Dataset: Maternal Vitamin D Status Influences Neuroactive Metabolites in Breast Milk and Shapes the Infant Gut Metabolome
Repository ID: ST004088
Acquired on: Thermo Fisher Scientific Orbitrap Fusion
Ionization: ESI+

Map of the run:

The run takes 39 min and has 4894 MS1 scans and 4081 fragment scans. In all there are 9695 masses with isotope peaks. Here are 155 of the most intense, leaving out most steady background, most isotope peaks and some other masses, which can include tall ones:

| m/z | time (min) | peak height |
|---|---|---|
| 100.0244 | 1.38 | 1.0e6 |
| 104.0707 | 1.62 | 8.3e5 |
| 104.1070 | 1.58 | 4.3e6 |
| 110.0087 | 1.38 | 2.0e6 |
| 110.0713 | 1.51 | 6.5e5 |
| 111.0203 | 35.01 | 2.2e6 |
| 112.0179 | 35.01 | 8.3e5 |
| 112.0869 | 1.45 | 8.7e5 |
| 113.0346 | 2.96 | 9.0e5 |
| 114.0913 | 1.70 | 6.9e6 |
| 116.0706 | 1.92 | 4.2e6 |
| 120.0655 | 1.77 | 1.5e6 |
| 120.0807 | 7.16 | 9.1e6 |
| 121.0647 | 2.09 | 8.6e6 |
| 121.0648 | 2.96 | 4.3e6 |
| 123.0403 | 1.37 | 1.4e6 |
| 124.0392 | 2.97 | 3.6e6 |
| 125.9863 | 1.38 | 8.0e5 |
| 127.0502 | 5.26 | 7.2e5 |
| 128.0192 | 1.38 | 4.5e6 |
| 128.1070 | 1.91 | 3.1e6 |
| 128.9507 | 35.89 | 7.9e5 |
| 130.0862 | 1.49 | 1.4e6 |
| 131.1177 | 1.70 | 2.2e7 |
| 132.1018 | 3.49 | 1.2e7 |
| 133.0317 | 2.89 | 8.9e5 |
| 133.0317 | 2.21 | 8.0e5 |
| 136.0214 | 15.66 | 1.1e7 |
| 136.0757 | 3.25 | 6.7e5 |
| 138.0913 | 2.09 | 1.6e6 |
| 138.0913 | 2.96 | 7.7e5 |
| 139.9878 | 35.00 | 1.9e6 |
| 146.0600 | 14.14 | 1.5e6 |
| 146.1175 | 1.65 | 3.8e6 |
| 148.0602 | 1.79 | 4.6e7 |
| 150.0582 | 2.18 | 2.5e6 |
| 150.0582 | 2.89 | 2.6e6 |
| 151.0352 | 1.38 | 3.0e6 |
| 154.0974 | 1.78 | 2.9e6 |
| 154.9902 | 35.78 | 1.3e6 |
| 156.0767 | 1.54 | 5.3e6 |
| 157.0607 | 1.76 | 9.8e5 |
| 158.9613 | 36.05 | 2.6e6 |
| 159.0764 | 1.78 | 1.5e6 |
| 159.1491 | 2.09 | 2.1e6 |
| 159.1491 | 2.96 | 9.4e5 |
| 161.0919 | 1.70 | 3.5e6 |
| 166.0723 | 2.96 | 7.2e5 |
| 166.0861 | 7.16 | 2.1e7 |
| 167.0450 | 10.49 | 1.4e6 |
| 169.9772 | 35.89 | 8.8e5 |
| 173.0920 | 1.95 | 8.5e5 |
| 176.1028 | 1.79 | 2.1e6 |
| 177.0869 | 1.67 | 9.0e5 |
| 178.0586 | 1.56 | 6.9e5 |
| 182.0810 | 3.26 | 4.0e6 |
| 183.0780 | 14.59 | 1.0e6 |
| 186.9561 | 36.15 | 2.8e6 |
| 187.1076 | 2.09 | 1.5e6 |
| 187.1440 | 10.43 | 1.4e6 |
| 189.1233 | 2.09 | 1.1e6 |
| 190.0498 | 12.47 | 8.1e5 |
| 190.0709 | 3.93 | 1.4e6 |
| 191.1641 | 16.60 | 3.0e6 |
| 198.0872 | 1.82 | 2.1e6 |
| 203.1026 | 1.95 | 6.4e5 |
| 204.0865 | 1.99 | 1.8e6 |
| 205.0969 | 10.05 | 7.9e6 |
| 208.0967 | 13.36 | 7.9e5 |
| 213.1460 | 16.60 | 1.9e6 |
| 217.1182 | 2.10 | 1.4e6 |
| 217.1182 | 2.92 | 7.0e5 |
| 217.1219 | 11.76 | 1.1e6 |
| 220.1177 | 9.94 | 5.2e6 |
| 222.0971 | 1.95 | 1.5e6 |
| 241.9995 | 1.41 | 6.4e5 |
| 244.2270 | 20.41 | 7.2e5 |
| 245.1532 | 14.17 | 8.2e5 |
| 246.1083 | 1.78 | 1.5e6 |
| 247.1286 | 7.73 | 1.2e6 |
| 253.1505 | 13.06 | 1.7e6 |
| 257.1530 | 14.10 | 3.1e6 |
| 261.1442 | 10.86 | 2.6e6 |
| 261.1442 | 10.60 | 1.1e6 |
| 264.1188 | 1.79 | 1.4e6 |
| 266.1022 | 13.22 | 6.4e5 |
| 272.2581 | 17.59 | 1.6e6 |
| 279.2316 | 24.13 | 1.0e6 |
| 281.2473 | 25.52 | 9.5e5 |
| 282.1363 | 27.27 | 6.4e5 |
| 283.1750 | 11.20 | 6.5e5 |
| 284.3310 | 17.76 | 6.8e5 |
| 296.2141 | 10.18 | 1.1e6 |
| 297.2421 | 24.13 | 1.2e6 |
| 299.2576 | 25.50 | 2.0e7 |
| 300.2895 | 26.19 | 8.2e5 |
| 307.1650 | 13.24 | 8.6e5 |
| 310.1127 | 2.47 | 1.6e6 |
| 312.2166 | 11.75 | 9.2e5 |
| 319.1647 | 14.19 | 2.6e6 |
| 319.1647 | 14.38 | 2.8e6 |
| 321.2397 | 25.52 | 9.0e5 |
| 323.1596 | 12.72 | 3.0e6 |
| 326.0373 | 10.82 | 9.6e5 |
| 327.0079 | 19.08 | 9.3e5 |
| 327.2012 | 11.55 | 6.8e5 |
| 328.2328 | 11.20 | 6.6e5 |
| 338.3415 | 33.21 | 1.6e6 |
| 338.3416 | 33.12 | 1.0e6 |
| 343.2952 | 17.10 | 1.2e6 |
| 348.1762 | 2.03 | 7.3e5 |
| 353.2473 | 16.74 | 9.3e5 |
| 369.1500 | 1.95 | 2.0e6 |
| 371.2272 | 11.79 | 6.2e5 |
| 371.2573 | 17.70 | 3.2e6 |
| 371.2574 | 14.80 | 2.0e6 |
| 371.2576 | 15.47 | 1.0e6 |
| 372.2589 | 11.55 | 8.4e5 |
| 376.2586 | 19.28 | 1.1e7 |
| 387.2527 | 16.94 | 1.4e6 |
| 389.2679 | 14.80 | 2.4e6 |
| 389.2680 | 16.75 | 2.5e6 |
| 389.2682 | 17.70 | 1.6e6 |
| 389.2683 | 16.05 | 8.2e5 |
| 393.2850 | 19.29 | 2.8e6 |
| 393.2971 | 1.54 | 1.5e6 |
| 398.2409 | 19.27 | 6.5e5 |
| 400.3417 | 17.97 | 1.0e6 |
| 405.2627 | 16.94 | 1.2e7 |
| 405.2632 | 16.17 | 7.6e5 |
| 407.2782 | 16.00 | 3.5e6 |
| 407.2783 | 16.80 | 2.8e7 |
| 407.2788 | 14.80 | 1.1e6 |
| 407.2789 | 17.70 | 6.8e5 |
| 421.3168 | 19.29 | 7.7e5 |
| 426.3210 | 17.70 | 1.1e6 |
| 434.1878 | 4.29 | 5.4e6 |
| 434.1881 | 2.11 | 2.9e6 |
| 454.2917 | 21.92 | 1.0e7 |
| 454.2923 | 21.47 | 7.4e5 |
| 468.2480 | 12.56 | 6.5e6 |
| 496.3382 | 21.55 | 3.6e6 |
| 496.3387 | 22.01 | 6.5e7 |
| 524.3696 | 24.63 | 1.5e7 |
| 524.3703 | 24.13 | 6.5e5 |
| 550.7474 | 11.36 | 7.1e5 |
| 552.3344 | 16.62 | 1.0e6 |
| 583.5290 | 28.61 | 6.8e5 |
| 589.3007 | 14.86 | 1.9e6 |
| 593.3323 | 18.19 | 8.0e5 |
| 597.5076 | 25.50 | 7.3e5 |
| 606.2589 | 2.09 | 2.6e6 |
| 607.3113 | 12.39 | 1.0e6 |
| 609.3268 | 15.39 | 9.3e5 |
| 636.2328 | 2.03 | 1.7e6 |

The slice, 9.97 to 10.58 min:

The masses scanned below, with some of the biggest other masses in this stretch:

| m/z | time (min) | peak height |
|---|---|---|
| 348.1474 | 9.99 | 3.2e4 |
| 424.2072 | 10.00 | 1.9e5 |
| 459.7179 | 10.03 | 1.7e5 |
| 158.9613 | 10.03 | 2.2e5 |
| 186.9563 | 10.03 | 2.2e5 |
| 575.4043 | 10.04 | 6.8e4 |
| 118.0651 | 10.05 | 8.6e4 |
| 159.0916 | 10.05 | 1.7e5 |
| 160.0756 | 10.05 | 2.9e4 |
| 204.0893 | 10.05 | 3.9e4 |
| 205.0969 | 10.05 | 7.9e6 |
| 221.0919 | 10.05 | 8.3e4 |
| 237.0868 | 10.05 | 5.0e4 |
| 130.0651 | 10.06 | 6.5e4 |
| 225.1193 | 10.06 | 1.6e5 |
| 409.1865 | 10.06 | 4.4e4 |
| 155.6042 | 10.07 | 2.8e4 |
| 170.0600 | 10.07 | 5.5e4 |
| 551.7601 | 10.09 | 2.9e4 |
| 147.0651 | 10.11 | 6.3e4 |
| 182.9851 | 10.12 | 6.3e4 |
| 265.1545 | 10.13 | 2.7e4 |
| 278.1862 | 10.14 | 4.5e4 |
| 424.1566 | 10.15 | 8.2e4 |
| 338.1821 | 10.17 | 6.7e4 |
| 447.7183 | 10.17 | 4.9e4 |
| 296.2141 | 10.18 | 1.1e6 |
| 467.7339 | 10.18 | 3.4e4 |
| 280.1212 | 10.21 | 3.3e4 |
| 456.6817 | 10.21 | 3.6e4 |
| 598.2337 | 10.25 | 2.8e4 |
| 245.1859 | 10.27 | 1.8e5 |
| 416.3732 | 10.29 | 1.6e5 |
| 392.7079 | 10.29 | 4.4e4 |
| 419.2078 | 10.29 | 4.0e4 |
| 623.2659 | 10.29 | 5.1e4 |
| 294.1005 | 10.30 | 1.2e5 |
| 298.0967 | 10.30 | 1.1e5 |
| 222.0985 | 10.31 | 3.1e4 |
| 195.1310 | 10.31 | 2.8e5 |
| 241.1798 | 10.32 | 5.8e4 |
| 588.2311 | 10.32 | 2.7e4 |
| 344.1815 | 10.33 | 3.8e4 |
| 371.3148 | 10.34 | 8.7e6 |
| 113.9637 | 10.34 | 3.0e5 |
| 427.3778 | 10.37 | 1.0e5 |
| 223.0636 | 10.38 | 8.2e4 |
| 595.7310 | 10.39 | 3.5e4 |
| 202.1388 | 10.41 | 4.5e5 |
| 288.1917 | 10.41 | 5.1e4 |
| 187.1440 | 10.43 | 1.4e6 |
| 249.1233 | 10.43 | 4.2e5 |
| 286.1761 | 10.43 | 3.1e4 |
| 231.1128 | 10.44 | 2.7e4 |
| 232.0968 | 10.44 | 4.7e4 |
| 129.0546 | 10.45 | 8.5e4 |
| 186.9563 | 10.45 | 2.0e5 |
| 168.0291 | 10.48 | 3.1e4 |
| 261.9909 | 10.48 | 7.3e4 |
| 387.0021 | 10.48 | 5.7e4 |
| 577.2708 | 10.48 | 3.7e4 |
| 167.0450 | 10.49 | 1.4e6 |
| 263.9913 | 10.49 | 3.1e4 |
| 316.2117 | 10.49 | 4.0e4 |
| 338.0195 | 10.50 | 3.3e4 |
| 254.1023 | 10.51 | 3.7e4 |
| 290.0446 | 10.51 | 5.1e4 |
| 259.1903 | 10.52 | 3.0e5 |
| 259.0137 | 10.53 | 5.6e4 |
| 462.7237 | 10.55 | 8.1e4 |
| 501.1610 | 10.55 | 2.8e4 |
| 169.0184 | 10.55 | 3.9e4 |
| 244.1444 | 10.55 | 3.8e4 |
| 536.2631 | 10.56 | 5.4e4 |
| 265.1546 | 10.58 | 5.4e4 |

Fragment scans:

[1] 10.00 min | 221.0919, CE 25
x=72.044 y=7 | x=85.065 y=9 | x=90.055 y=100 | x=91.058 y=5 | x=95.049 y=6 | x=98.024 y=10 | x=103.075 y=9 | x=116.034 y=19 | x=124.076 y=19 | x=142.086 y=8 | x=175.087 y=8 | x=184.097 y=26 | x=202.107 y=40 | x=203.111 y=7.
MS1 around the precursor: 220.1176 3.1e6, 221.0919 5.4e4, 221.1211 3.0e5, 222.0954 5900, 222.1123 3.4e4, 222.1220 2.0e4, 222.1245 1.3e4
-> Tentative composition C11H13N2O3+. Confidence 0.69. The spectrum may be mixed.
Peak formulas, by exact mass:
- 175.087: C10H11N2O+ (loss of CH2O2)
- 124.076: C7H10NO+ (loss of C4H3NO2)
- 116.034: C4H6NO3+ (loss of C7H7N)
- 98.024: C4H4NO2+ (loss of C7H9NO)
- 95.049: C6H7O+ (loss of C5H6N2O2)
- 90.055: C3H8NO2+ (loss of C8H5NO)
- 85.065: C5H9O+ (loss of C6H4N2O2)
- 72.044: C3H6NO+ (loss of C8H7NO2)
Structure candidates for C11H12N2O3 [M+H]+, most likely first:
- 0.15 Oxindolylalanine, NC(CC1C(=O)Nc2ccccc21)C(=O)O
- 0.85 something else

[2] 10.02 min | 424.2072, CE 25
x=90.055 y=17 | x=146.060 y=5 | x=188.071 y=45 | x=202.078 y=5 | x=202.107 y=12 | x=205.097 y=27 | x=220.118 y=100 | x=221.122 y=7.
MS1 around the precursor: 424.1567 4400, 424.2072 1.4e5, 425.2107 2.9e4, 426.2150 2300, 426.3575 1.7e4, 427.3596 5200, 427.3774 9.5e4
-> Formula candidates: C20H30N3O7+ 0.73. If right, neutral C20H29N3O7, [M+H]+. If C20H30N3O7+: assigned product ions: 220.118 C9H18NO5+, 205.097 C11H13N2O2+, 202.107 C9H16NO4+, 188.071 C11H10NO2+, 146.060 C9H8NO+, 90.055 C3H8NO2+.

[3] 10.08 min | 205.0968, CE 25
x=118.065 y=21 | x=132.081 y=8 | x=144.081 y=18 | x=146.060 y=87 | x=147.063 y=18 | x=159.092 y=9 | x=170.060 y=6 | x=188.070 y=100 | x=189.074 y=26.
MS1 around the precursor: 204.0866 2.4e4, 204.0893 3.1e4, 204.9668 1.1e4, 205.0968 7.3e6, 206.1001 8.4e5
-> C11H12N2O2, seen as [M+H]+. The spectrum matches Tryptophan, NC(Cc1c[nH]c2ccccc12)C(=O)O (MSI level 2). Ambiguous: O=C(O)CNCc1c[nH]c2ccccc12 fits too. Belongs to Organoheterocyclic compounds / Indoles and derivatives.
Peak formulas, by exact mass:
- 188.070: C11H10NO2+ (loss of NH3)
- 170.060: C11H8NO+ (loss of H2O + NH3)
- 159.092: C10H11N2+ (loss of CH2O2)
- 146.060: C9H8NO+ (loss of C2H5NO)
- 144.081: C10H10N+ (loss of CH3NO2)
- 132.081: C9H10N+ (loss of C2H3NO2)
- 118.065: C8H8N+ (loss of C3H5NO2)

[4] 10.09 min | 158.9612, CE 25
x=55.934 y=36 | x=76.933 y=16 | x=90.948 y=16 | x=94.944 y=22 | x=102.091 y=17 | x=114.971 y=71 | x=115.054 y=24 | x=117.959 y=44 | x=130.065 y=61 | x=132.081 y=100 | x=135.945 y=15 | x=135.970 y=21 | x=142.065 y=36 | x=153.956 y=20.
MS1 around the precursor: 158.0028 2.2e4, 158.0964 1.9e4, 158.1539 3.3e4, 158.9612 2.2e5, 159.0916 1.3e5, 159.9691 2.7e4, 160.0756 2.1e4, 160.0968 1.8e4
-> Reads as inorganic or metal-containing ion. Confidence 0.80.

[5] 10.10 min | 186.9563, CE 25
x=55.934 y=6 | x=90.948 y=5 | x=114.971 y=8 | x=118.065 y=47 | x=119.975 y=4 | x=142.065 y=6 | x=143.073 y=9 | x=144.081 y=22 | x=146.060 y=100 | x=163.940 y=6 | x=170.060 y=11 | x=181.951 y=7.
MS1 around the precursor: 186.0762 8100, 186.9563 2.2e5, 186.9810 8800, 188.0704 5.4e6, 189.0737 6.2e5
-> Reads as inorganic or metal-containing ion. A better scan would help confirm this. Confidence 0.78.

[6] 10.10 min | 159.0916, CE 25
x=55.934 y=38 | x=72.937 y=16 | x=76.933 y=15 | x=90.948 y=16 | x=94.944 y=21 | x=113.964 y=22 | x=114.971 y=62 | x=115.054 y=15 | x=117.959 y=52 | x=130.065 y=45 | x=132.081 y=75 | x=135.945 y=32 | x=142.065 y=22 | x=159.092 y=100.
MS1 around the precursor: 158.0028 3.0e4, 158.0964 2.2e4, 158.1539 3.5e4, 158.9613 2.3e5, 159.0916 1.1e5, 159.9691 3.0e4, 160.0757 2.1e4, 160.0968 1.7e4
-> Tentatively 1,5-Naphthalenediamine, Nc1cccc2c(N)cccc12 (C10H10N2, [M+H]+). The spectrum may be mixed.

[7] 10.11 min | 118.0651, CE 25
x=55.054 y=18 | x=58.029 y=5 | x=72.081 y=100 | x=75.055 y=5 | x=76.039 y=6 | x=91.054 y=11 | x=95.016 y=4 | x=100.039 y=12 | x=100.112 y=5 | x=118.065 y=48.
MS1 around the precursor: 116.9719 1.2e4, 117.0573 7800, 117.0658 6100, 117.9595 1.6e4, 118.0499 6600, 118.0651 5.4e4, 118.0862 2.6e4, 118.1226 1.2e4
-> Elutes with scan 3, whose fragments include this mass, so it may be a piece formed before the scan. Without that clue: Ion formula C8H8N+; adduct and structure open. A better scan would help confirm this. Much of the strong signal is not assigned to this ion. The spectrum may be mixed.

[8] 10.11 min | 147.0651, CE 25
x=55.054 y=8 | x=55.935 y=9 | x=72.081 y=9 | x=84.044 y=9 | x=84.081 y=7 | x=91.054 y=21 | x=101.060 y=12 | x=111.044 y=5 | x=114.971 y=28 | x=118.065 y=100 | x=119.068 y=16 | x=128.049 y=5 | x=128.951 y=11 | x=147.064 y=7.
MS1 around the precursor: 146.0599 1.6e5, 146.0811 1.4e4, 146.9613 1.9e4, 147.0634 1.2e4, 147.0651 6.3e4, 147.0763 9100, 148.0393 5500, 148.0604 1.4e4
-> C6H11O4+; most likely C6H10O4 as [M+H]+. No structure assigned. Much of the strong signal is not assigned to this ion.

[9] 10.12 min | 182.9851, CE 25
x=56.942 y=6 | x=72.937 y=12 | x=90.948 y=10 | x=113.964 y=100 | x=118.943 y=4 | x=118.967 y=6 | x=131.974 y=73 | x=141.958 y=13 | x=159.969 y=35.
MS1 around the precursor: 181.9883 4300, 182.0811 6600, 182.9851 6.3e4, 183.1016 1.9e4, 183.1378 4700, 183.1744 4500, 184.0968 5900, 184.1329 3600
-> Reads as inorganic or metal-containing ion. Confidence 0.80.

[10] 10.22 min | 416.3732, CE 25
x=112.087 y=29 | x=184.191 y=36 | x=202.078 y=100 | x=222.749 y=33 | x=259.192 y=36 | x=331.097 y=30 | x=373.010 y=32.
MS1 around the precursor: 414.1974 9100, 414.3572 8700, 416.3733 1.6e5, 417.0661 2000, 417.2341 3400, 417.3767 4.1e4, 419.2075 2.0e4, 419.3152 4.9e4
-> Tentative composition C24H50NO4+. A better scan would help confirm this.

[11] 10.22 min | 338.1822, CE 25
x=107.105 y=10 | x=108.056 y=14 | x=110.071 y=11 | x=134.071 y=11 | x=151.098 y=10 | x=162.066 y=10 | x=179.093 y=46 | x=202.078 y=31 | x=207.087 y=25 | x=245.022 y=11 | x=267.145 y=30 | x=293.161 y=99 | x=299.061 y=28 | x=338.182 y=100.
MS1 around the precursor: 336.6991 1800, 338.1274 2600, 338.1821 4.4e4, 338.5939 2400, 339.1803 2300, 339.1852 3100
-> Mass differences fit CH3NO to 293.161. Fragments with one fitting formula: 162.066 C8H8N3O+, 151.098 C7H11N4+, 134.071 C7H8N3+, 110.071 C5H8N3+, 108.056 C5H6N3+.

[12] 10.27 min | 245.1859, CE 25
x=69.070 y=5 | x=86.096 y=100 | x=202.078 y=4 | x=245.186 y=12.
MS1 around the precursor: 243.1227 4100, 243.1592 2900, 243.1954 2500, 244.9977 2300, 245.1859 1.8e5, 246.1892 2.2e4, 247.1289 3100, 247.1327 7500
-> C12H25N2O3+; most likely C12H24N2O3 as [M+H]+. No structure assigned. Confidence 0.99. Class: Carboxylic acids and derivatives.
Peak formulas, by exact mass:
- 245.186: C12H25N2O3+ precursor
- 86.096: C5H12N+ (loss of C7H13NO3)
- 69.070: C5H9+ (loss of C7H16N2O3)
Structure candidates for C12H24N2O3 [M+H]+, most likely first:
- 0.06 Isoleucylisoleucine, CCC(C)C(N)C(=O)NC(C(=O)O)C(C)CC
- 0.05 Leucylleucine, CC(C)CC(N)C(=O)NC(CC(C)C)C(=O)O
- 0.05 H-Leu-Ile-OH, CCC(C)C(NC(=O)C(N)CC(C)C)C(=O)O
- 0.04 H-Ile-Leu-OH, CCC(C)C(N)C(=O)NC(CC(C)C)C(=O)O
- 0.80 something else

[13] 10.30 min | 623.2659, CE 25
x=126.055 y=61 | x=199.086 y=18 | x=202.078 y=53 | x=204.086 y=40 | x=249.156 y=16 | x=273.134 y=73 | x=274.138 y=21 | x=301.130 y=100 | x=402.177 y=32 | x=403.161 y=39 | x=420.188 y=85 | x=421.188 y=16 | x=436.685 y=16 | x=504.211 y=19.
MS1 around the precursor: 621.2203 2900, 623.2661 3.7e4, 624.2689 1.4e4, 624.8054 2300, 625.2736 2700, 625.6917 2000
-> Tentative composition C27H39N6O11+. Confidence 0.58.
Peak formulas, by exact mass:
- 421.188: C11H29N6O11+
- 420.188: C19H26N5O6+
- 301.130: C15H17N4O3+
- 273.134: C14H17N4O2+
- 249.156: C9H21N4O4+
- 204.086: C8H14NO5+
- 199.086: C12H11N2O+
- 126.055: C6H8NO2+

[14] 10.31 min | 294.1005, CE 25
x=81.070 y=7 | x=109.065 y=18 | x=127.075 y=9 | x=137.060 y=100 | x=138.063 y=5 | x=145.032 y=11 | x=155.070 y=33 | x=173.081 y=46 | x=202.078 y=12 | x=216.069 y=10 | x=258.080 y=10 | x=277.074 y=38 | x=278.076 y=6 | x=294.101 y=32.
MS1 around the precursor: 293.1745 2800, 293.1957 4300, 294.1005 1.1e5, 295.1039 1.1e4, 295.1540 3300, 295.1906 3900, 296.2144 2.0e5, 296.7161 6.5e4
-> C11H20NO6S+; most likely C11H19NO6S as [M+H]+. No structure assigned. Confidence 0.98. Class: Carboxylic acids and derivatives.
Peak formulas, by exact mass:
- 294.101: C11H20NO6S+ precursor
- 277.074: C11H17O6S+ (loss of NH3)
- 258.080: C11H16NO4S+ (loss of 2 H2O)
- 216.069: C9H14NO3S+ (loss of C2H6O3)
- 173.081: C8H13O4+ (loss of C3H7NO2S)
- 155.070: C8H11O3+ (loss of C3H9NO3S)
- 145.032: C6H9O2S+ (loss of C5H11NO4)
- 137.060: C8H9O2+
- 127.075: C7H11O2+ (loss of C4H9NO4S)
- 109.065: C7H9O+ (loss of C4H11NO5S)
- 81.070: C6H9+
Structure candidates for C11H19NO6S [M+H]+, most likely first:
- 0.13 NC(CSC(CCCCC(=O)O)CC(=O)O)C(=O)O (in silico)
- 0.87 something else

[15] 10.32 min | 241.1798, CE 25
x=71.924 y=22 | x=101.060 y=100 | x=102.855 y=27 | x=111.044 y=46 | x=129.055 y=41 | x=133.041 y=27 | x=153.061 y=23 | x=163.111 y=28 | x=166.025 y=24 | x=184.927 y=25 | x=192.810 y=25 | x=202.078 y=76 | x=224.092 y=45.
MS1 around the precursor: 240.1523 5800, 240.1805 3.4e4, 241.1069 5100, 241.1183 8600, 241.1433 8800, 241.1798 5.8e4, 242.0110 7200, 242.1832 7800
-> Tentatively dibutyladipate, CCCCOC(=O)CCCCC(=O)OCCCC or a related isomer (C14H26O4, [M+H-H2O]+). Much of the strong signal is not assigned to this ion.

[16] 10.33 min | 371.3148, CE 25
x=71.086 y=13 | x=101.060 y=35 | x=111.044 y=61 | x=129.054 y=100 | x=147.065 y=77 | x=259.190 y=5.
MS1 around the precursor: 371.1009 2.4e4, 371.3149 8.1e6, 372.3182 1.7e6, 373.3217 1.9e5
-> [M+H]+, C22H42O4, CCCCC(CC)COC(=O)CCCCC(=O)OCC(CC)CCCC, Di(2-ethylhexyl) adipate [level 2]. Compound class: Lipids and lipid-like molecules > Fatty Acyls.
Peak formulas, by exact mass:
- 259.190: C14H27O4+ (piece *OC(=O)CCCCC(=O)OCC(CC)CCCC)
- 147.065: C6H11O4+
- 129.054: C6H9O3+
- 111.044: C6H7O2+
- 101.060: C5H9O2+
- 71.086: C5H11+

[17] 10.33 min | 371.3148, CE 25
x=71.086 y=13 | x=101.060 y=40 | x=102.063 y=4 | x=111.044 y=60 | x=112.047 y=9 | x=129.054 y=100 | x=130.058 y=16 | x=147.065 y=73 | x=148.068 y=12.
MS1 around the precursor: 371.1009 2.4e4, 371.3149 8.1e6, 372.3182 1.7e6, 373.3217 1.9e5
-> Neutral formula C22H42O4 ([M+H]+); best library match Di(2-ethylhexyl) adipate, SMILES CCCCC(CC)COC(=O)CCCCC(=O)OCC(CC)CCCC. (Fatty Acyls).
Peak formulas, by exact mass:
- 147.065: C6H11O4+
- 129.054: C6H9O3+
- 111.044: C6H7O2+
- 101.060: C5H9O2+
- 71.086: C5H11+

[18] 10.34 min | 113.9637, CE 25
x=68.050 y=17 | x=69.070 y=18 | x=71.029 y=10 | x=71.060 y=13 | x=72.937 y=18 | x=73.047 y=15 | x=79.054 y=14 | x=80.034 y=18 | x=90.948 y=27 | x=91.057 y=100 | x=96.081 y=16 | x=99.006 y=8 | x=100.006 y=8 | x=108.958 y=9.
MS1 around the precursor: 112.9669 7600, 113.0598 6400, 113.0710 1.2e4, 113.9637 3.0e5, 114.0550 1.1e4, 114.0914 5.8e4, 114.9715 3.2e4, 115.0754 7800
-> Not annotated.

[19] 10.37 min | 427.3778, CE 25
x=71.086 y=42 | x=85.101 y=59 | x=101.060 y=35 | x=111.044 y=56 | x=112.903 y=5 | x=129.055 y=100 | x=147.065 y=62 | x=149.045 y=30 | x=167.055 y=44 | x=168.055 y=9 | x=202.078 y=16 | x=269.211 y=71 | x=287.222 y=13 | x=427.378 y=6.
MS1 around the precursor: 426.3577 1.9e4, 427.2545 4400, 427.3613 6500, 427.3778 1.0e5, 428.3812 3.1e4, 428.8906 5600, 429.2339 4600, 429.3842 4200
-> C26H51O4+; most likely C26H50O4 as [M+H]+. No structure assigned. Confidence 0.99. Class: Fatty Acyls.
Peak formulas, by exact mass:
- 427.378: C26H51O4+ precursor
- 287.222: C16H31O4+ (loss of C10H20)
- 269.211: C16H29O3+ (loss of C10H22O)
- 147.065: C6H11O4+
- 129.055: C6H9O3+
- 111.044: C6H7O2+
- 101.060: C5H9O2+
- 85.101: C6H13+
- 71.086: C5H11+
Structure candidates for C26H50O4 [M+H]+, most likely first:
- 0.21 bis(8-methylnonyl) hexanedioate, CC(C)CCCCCCCOC(=O)CCCCC(=O)OCCCCCCCC(C)C
- 0.05 didecyl hexanedioate, CCCCCCCCCCOC(=O)CCCCC(=O)OCCCCCCCCCC
- 0.04 CC(C)CCCC(C)CCOC(=O)CCCCC(=O)OCCC(C)CCCC(C)C (in silico)
- 0.04 bis(5-methyl-2-propan-2-ylhexyl) hexanedioate, CC(C)CCC(COC(=O)CCCCC(=O)OCC(CCC(C)C)C(C)C)C(C)C
- 0.04 bis(2-ethyloctyl) hexanedioate, CCCCCCC(CC)COC(=O)CCCCC(=O)OCC(CC)CCCCCC
- 0.62 something else

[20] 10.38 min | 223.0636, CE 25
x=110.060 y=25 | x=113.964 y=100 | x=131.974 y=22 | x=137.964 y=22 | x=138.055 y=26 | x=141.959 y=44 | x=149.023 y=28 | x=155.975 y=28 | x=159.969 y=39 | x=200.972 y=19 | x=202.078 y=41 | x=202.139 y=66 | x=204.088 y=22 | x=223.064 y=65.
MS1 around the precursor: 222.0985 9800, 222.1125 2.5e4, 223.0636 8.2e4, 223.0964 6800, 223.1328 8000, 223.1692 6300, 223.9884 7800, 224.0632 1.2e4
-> Fragments with one fitting formula: 110.060 C6H8NO+.

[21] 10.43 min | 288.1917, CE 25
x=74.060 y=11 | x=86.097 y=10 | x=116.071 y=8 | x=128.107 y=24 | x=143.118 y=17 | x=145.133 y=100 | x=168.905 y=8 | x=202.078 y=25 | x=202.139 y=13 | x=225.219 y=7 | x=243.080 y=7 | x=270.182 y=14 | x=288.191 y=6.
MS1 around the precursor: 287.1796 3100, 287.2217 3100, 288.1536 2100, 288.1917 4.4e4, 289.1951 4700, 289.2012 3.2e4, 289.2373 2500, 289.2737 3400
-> C13H26N3O4+; most likely C13H25N3O4 as [M+H]+. No structure assigned. Confidence 0.89. Class: Carboxylic acids and derivatives. A better scan would help confirm this.
Peak formulas, by exact mass:
- 288.191: C13H26N3O4+ precursor
- 270.182: C13H24N3O3+ (loss of H2O)
- 145.133: C7H17N2O+ (loss of C6H9NO3)
- 143.118: C7H15N2O+ (loss of C6H11NO3)
- 128.107: C7H14NO+ (loss of C6H12N2O3)
- 116.071: C5H10NO2+ (loss of C8H16N2O2)
- 86.097: C5H12N+
- 74.060: C3H8NO+
Structure candidates for C13H25N3O4 [M+H]+, most likely first:
- 0.26 Gly-Val-Leu, CC(C)CC(NC(=O)C(NC(=O)CN)C(C)C)C(=O)O
- 0.06 Gly-Val-Ile, CCC(C)C(NC(=O)C(NC(=O)CN)C(C)C)C(=O)O
- 0.68 something else

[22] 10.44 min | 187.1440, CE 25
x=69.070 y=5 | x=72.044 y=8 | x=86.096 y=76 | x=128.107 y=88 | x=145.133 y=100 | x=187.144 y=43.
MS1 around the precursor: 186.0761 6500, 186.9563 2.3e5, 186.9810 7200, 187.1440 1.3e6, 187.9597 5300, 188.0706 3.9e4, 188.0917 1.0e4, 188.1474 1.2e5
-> C9H18N2O2, seen as [M+H]+. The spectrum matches N-(5-acetamidopentyl)acetamide, CC(=O)NCCCCCNC(C)=O (MSI level 2). Belongs to Carboxylic acids and derivatives.
Peak formulas, by exact mass:
- 187.144: C9H19N2O2+ precursor
- 145.133: C7H17N2O+ (loss of C2H2O)
- 128.107: C7H14NO+ (piece *CCCCCNC(C)=O)
- 86.096: C5H12N+ (loss of C4H7NO2)
- 72.044: C3H6NO+ (loss of C6H13NO)
- 69.070: C5H9+ (loss of C4H10N2O2)

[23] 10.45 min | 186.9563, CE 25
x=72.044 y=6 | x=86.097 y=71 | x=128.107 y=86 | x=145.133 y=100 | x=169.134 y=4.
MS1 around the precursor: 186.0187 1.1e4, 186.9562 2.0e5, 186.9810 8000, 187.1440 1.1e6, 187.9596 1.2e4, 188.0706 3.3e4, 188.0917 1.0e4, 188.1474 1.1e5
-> Reads as inorganic or metal-containing ion. A better scan would help confirm this. Confidence 0.78. The spectrum may be mixed.

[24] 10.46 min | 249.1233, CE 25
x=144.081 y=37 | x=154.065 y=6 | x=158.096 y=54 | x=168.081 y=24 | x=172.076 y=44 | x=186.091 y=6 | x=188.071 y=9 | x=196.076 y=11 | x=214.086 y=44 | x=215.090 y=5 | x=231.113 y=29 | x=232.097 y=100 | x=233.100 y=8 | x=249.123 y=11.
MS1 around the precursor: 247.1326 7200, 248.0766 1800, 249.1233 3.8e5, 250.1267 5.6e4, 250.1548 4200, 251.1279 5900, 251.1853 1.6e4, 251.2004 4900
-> C13H17N2O3+; most likely C13H16N2O3 as [M+H]+. No structure assigned. Confidence 0.80.
Peak formulas, by exact mass:
- 249.123: C13H17N2O3+ precursor
- 232.097: C13H14NO3+ (loss of NH3)
- 231.113: C13H15N2O2+ (loss of H2O)
- 214.086: C13H12NO2+ (loss of H2O + NH3)
- 196.076: C13H10NO+ (loss of 2 H2O + NH3)
- 188.071: C11H10NO2+ (loss of C2H7NO)
- 186.091: C12H12NO+ (loss of CH5NO2)
- 172.076: C11H10NO+ (loss of C2H7NO2)
- 168.081: C12H10N+
- 158.096: C11H12N+ (loss of C2H5NO3)
- 154.065: C11H8N+
- 144.081: C10H10N+ (loss of C3H7NO3)
Structure candidates for C13H16N2O3 [M+H]+, most likely first:
- 0.19 2-amino-3-[2-(2-hydroxyethyl)-1H-indol-3-yl]propanoic acid, NC(Cc1c(CCO)[nH]c2ccccc12)C(=O)O
- 0.03 NC(CC12OCCC1Nc1ccccc12)C(=O)O
- 0.03 NC(CC12CCOC1Nc1ccccc12)C(=O)O
- 0.75 something else

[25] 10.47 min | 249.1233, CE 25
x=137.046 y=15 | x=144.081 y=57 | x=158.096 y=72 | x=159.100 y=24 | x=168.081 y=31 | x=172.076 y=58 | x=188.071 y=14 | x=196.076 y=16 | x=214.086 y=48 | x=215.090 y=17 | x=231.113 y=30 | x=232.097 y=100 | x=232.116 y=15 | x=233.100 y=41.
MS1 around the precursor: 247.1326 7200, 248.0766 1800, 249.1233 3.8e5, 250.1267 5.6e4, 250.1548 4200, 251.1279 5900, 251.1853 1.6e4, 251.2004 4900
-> C13H17N2O3+; most likely C13H16N2O3 as [M+H]+. No structure assigned. Confidence 0.77.
Peak formulas, by exact mass:
- 232.097: C13H14NO3+ (loss of NH3)
- 231.113: C13H15N2O2+ (loss of H2O)
- 214.086: C13H12NO2+ (loss of H2O + NH3)
- 196.076: C13H10NO+ (loss of 2 H2O + NH3)
- 188.071: C11H10NO2+ (loss of C2H7NO)
- 172.076: C11H10NO+ (loss of C2H7NO2)
- 168.081: C12H10N+
- 158.096: C11H12N+ (loss of C2H5NO3)
- 144.081: C10H10N+ (loss of C3H7NO3)
Structure candidates for C13H16N2O3 [M+H]+, most likely first:
- 0.19 2-amino-3-[2-(2-hydroxyethyl)-1H-indol-3-yl]propanoic acid, NC(Cc1c(CCO)[nH]c2ccccc12)C(=O)O
- 0.03 NC(CC12OCCC1Nc1ccccc12)C(=O)O
- 0.03 NC(CC12CCOC1Nc1ccccc12)C(=O)O
- 0.75 something else

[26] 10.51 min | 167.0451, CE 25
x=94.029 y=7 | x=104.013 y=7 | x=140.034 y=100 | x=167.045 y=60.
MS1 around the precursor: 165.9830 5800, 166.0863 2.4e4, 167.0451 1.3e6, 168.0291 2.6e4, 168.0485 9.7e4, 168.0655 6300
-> C7H7N2O3+; most likely C7H6N2O3 as [M+H]+. No structure assigned. Confidence 0.99. Class: Pyridines and derivatives.
Peak formulas, by exact mass:
- 167.045: C7H7N2O3+ precursor
- 140.034: C6H6NO3+ (loss of HCN)
- 94.029: C5H4NO+ (loss of C2H3NO2)
Structure candidates for C7H6N2O3 [M+H]+, most likely first:
- 0.09 2-carbamoylpyridine-4-carboxylic acid, NC(=O)c1cc(C(=O)O)ccn1
- 0.06 6-carbamoylpyridine-2-carboxylic acid, NC(=O)c1cccc(C(=O)O)n1
- 0.85 something else

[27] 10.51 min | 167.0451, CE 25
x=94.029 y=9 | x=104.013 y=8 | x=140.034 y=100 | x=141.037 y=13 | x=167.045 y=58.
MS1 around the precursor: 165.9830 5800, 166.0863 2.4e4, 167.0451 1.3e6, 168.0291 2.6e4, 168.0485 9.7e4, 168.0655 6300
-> C7H7N2O3+; most likely C7H6N2O3 as [M+H]+. No structure assigned. Confidence 0.98. Class: Pyridines and derivatives.
Peak formulas, by exact mass:
- 167.045: C7H7N2O3+ precursor
- 140.034: C6H6NO3+ (loss of HCN)
- 94.029: C5H4NO+ (loss of C2H3NO2)
Structure candidates for C7H6N2O3 [M+H]+, most likely first:
- 0.09 2-carbamoylpyridine-4-carboxylic acid, NC(=O)c1cc(C(=O)O)ccn1
- 0.06 6-carbamoylpyridine-2-carboxylic acid, NC(=O)c1cccc(C(=O)O)n1
- 0.85 something else

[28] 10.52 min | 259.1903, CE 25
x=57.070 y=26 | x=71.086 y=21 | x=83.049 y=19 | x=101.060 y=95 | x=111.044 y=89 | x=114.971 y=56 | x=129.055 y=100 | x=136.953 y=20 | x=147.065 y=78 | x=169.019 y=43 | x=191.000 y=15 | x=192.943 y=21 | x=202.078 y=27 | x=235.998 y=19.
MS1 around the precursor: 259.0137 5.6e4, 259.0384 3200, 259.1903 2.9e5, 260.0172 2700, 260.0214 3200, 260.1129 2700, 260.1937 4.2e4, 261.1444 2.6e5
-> Tentative composition C14H27O4+. The call may need more than this one scan. Confidence 0.82.
Peak formulas, by exact mass:
- 147.065: C6H11O4+ (loss of C8H16)
- 129.055: C6H9O3+ (loss of C8H18O)
- 111.044: C6H7O2+
- 101.060: C5H9O2+ (loss of C9H18O2)
- 83.049: C5H7O+ (loss of C9H20O3)
- 71.086: C5H11+ (loss of C9H16O4)
- 57.070: C4H9+

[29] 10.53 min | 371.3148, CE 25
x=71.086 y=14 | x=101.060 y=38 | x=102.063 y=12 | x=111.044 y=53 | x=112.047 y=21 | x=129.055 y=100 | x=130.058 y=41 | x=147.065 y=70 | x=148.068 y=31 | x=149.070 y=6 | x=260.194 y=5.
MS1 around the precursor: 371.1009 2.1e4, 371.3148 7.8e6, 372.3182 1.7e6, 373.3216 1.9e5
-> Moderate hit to Di(2-ethylhexyl) adipate, C(CCC(=O)OCC(CC)CCCC)CC(=O)OCC(CC)CCCC; C22H42O4 as [M+H]+. The formula is firmer than the structure. Belongs to Fatty Acyls.
Peak formulas, by exact mass:
- 147.065: C6H11O4+
- 129.055: C6H9O3+
- 111.044: C6H7O2+
- 101.060: C5H9O2+
- 71.086: C5H11+

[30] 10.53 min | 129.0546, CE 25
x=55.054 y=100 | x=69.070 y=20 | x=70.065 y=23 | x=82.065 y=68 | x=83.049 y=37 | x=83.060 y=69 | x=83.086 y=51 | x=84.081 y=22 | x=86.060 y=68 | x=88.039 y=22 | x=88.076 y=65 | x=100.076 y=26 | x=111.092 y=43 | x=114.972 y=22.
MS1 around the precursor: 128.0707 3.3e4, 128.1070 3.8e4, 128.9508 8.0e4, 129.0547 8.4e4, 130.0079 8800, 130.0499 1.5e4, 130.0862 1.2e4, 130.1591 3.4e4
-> Mass differences fit CH2O2 to 83.049, C2H2O3 to 55.054. Fragments with one fitting formula: 88.039 C3H6NO2+, 83.060 C4H7N2+, 83.049 C5H7O+, 69.070 C5H9+, 55.054 C4H7+. The spectrum may be mixed.

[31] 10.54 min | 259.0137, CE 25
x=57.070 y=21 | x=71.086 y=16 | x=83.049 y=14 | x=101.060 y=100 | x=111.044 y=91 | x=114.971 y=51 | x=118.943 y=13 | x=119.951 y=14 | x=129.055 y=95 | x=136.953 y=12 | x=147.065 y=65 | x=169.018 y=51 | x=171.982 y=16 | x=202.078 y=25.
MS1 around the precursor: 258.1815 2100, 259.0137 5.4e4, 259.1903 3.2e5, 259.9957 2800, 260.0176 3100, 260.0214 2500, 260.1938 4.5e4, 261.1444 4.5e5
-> Fragments with one fitting formula: 101.060 C5H9O2+, 57.070 C4H9+. Formula candidates: C6H13O7P2+ 0.11. The spectrum may be mixed.

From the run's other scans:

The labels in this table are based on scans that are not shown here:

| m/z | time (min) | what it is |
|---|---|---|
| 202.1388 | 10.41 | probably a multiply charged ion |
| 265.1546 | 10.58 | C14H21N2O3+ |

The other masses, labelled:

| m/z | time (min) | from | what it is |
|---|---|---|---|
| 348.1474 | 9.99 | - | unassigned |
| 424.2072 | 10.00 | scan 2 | unassigned |
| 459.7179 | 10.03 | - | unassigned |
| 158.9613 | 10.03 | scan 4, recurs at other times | probably an inorganic or metal-containing ion (perhaps background, or a peak's tail) |
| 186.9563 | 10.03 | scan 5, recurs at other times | probably an inorganic or metal-containing ion (perhaps background, or a peak's tail) |
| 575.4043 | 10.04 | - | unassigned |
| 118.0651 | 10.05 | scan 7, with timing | C8H8N+, probably an in-source fragment of the molecule that gives 205.0969 (putatively Tryptophan or an isomer) |
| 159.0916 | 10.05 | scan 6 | tentatively 1,5-Naphthalenediamine, C10H10N2 [M+H]+ (the spectrum may be mixed), usually a lab contaminant |
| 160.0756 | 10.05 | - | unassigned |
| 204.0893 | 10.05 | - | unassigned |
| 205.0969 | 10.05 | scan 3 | putatively Tryptophan or an isomer, C11H12N2O2 [M+H]+ |
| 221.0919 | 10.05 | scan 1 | tentatively C11H13N2O3+ (the spectrum may be mixed) |
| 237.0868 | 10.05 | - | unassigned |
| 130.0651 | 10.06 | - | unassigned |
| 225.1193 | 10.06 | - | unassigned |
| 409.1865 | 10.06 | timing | probably [2M+H]+ of the molecule that gives 205.0969 (putatively Tryptophan or an isomer) |
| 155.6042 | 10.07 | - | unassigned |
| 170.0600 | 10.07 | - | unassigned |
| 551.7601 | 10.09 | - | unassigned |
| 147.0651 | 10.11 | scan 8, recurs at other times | probably C6H10O4 [M+H]+ (the spectrum may be mixed) (perhaps background, or a peak's tail) |
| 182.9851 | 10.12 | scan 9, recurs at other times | probably an inorganic or metal-containing ion (perhaps background, or a peak's tail) |
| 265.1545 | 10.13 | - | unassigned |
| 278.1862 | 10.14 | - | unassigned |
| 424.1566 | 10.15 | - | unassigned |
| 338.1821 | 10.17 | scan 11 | unassigned |
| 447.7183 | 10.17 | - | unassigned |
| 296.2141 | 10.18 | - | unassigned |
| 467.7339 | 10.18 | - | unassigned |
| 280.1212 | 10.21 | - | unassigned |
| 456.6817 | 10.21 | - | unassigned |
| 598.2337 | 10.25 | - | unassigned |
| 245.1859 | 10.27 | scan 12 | probably C12H24N2O3 [M+H]+ |
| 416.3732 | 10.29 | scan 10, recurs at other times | tentatively C24H50NO4+ (perhaps background, or a peak's tail) |
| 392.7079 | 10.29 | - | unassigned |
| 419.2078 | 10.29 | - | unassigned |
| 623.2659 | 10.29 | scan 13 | tentatively C27H39N6O11+ |
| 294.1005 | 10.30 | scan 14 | probably C11H19NO6S [M+H]+ |
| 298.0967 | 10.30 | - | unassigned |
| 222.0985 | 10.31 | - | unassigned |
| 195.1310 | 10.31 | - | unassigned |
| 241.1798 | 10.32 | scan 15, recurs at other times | tentatively dibutyladipate or an isomer, C14H26O4 [M+H-H2O]+ (the spectrum may be mixed), usually a lab contaminant (perhaps background, or a peak's tail) |
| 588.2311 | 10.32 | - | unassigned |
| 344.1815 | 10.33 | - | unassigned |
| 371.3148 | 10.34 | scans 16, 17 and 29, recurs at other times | putatively Di(2-ethylhexyl) adipate, C22H42O4 [M+H]+, usually a lab contaminant (perhaps background, or a peak's tail) |
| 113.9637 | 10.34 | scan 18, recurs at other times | unassigned (perhaps background, or a peak's tail) |
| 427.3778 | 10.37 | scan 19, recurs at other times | probably C26H50O4 [M+H]+ (perhaps background, or a peak's tail) |
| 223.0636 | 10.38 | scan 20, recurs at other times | unassigned (perhaps background, or a peak's tail) |
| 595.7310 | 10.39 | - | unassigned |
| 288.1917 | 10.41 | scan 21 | probably C13H25N3O4 [M+H]+ |
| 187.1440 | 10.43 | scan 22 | putatively N-(5-acetamidopentyl)acetamide, C9H18N2O2 [M+H]+ |
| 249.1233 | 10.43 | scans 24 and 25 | probably C13H16N2O3 [M+H]+ |
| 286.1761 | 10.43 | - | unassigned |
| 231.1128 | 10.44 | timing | probably [M+H-H2O]+ of the molecule that gives 249.1233 (C13H16N2O3) |
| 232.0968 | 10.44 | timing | probably [M+H-NH3]+ of the molecule that gives 249.1233 (C13H16N2O3) |
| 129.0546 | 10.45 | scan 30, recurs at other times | unassigned (perhaps background, or a peak's tail) |
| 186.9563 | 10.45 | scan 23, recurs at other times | probably an inorganic or metal-containing ion (perhaps background, or a peak's tail) |
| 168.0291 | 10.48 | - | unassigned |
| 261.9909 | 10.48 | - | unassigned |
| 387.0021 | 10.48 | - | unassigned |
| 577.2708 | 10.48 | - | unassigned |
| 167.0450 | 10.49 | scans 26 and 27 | probably C7H6N2O3 [M+H]+ |
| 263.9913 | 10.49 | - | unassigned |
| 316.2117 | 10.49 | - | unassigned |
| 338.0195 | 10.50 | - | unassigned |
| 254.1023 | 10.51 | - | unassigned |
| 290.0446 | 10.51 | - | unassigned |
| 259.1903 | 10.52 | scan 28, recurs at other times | tentatively C14H27O4+ (perhaps background, or a peak's tail) |
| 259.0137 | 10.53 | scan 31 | unassigned |
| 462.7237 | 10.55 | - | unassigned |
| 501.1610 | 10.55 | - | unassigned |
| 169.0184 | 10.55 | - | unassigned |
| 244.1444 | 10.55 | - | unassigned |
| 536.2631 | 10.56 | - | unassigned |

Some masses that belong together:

- At 10.05 min, 3 masses probably come from one molecule, putatively Tryptophan or an isomer (C11H12N2O2): 205.0969 [M+H]+, 409.1865 [2M+H]+ and 118.0651 fragment.
- At 10.43 min, 3 masses probably come from one molecule, C13H16N2O3: 249.1233 [M+H]+, 231.1128 [M+H-H2O]+ and 232.0968 [M+H-NH3]+.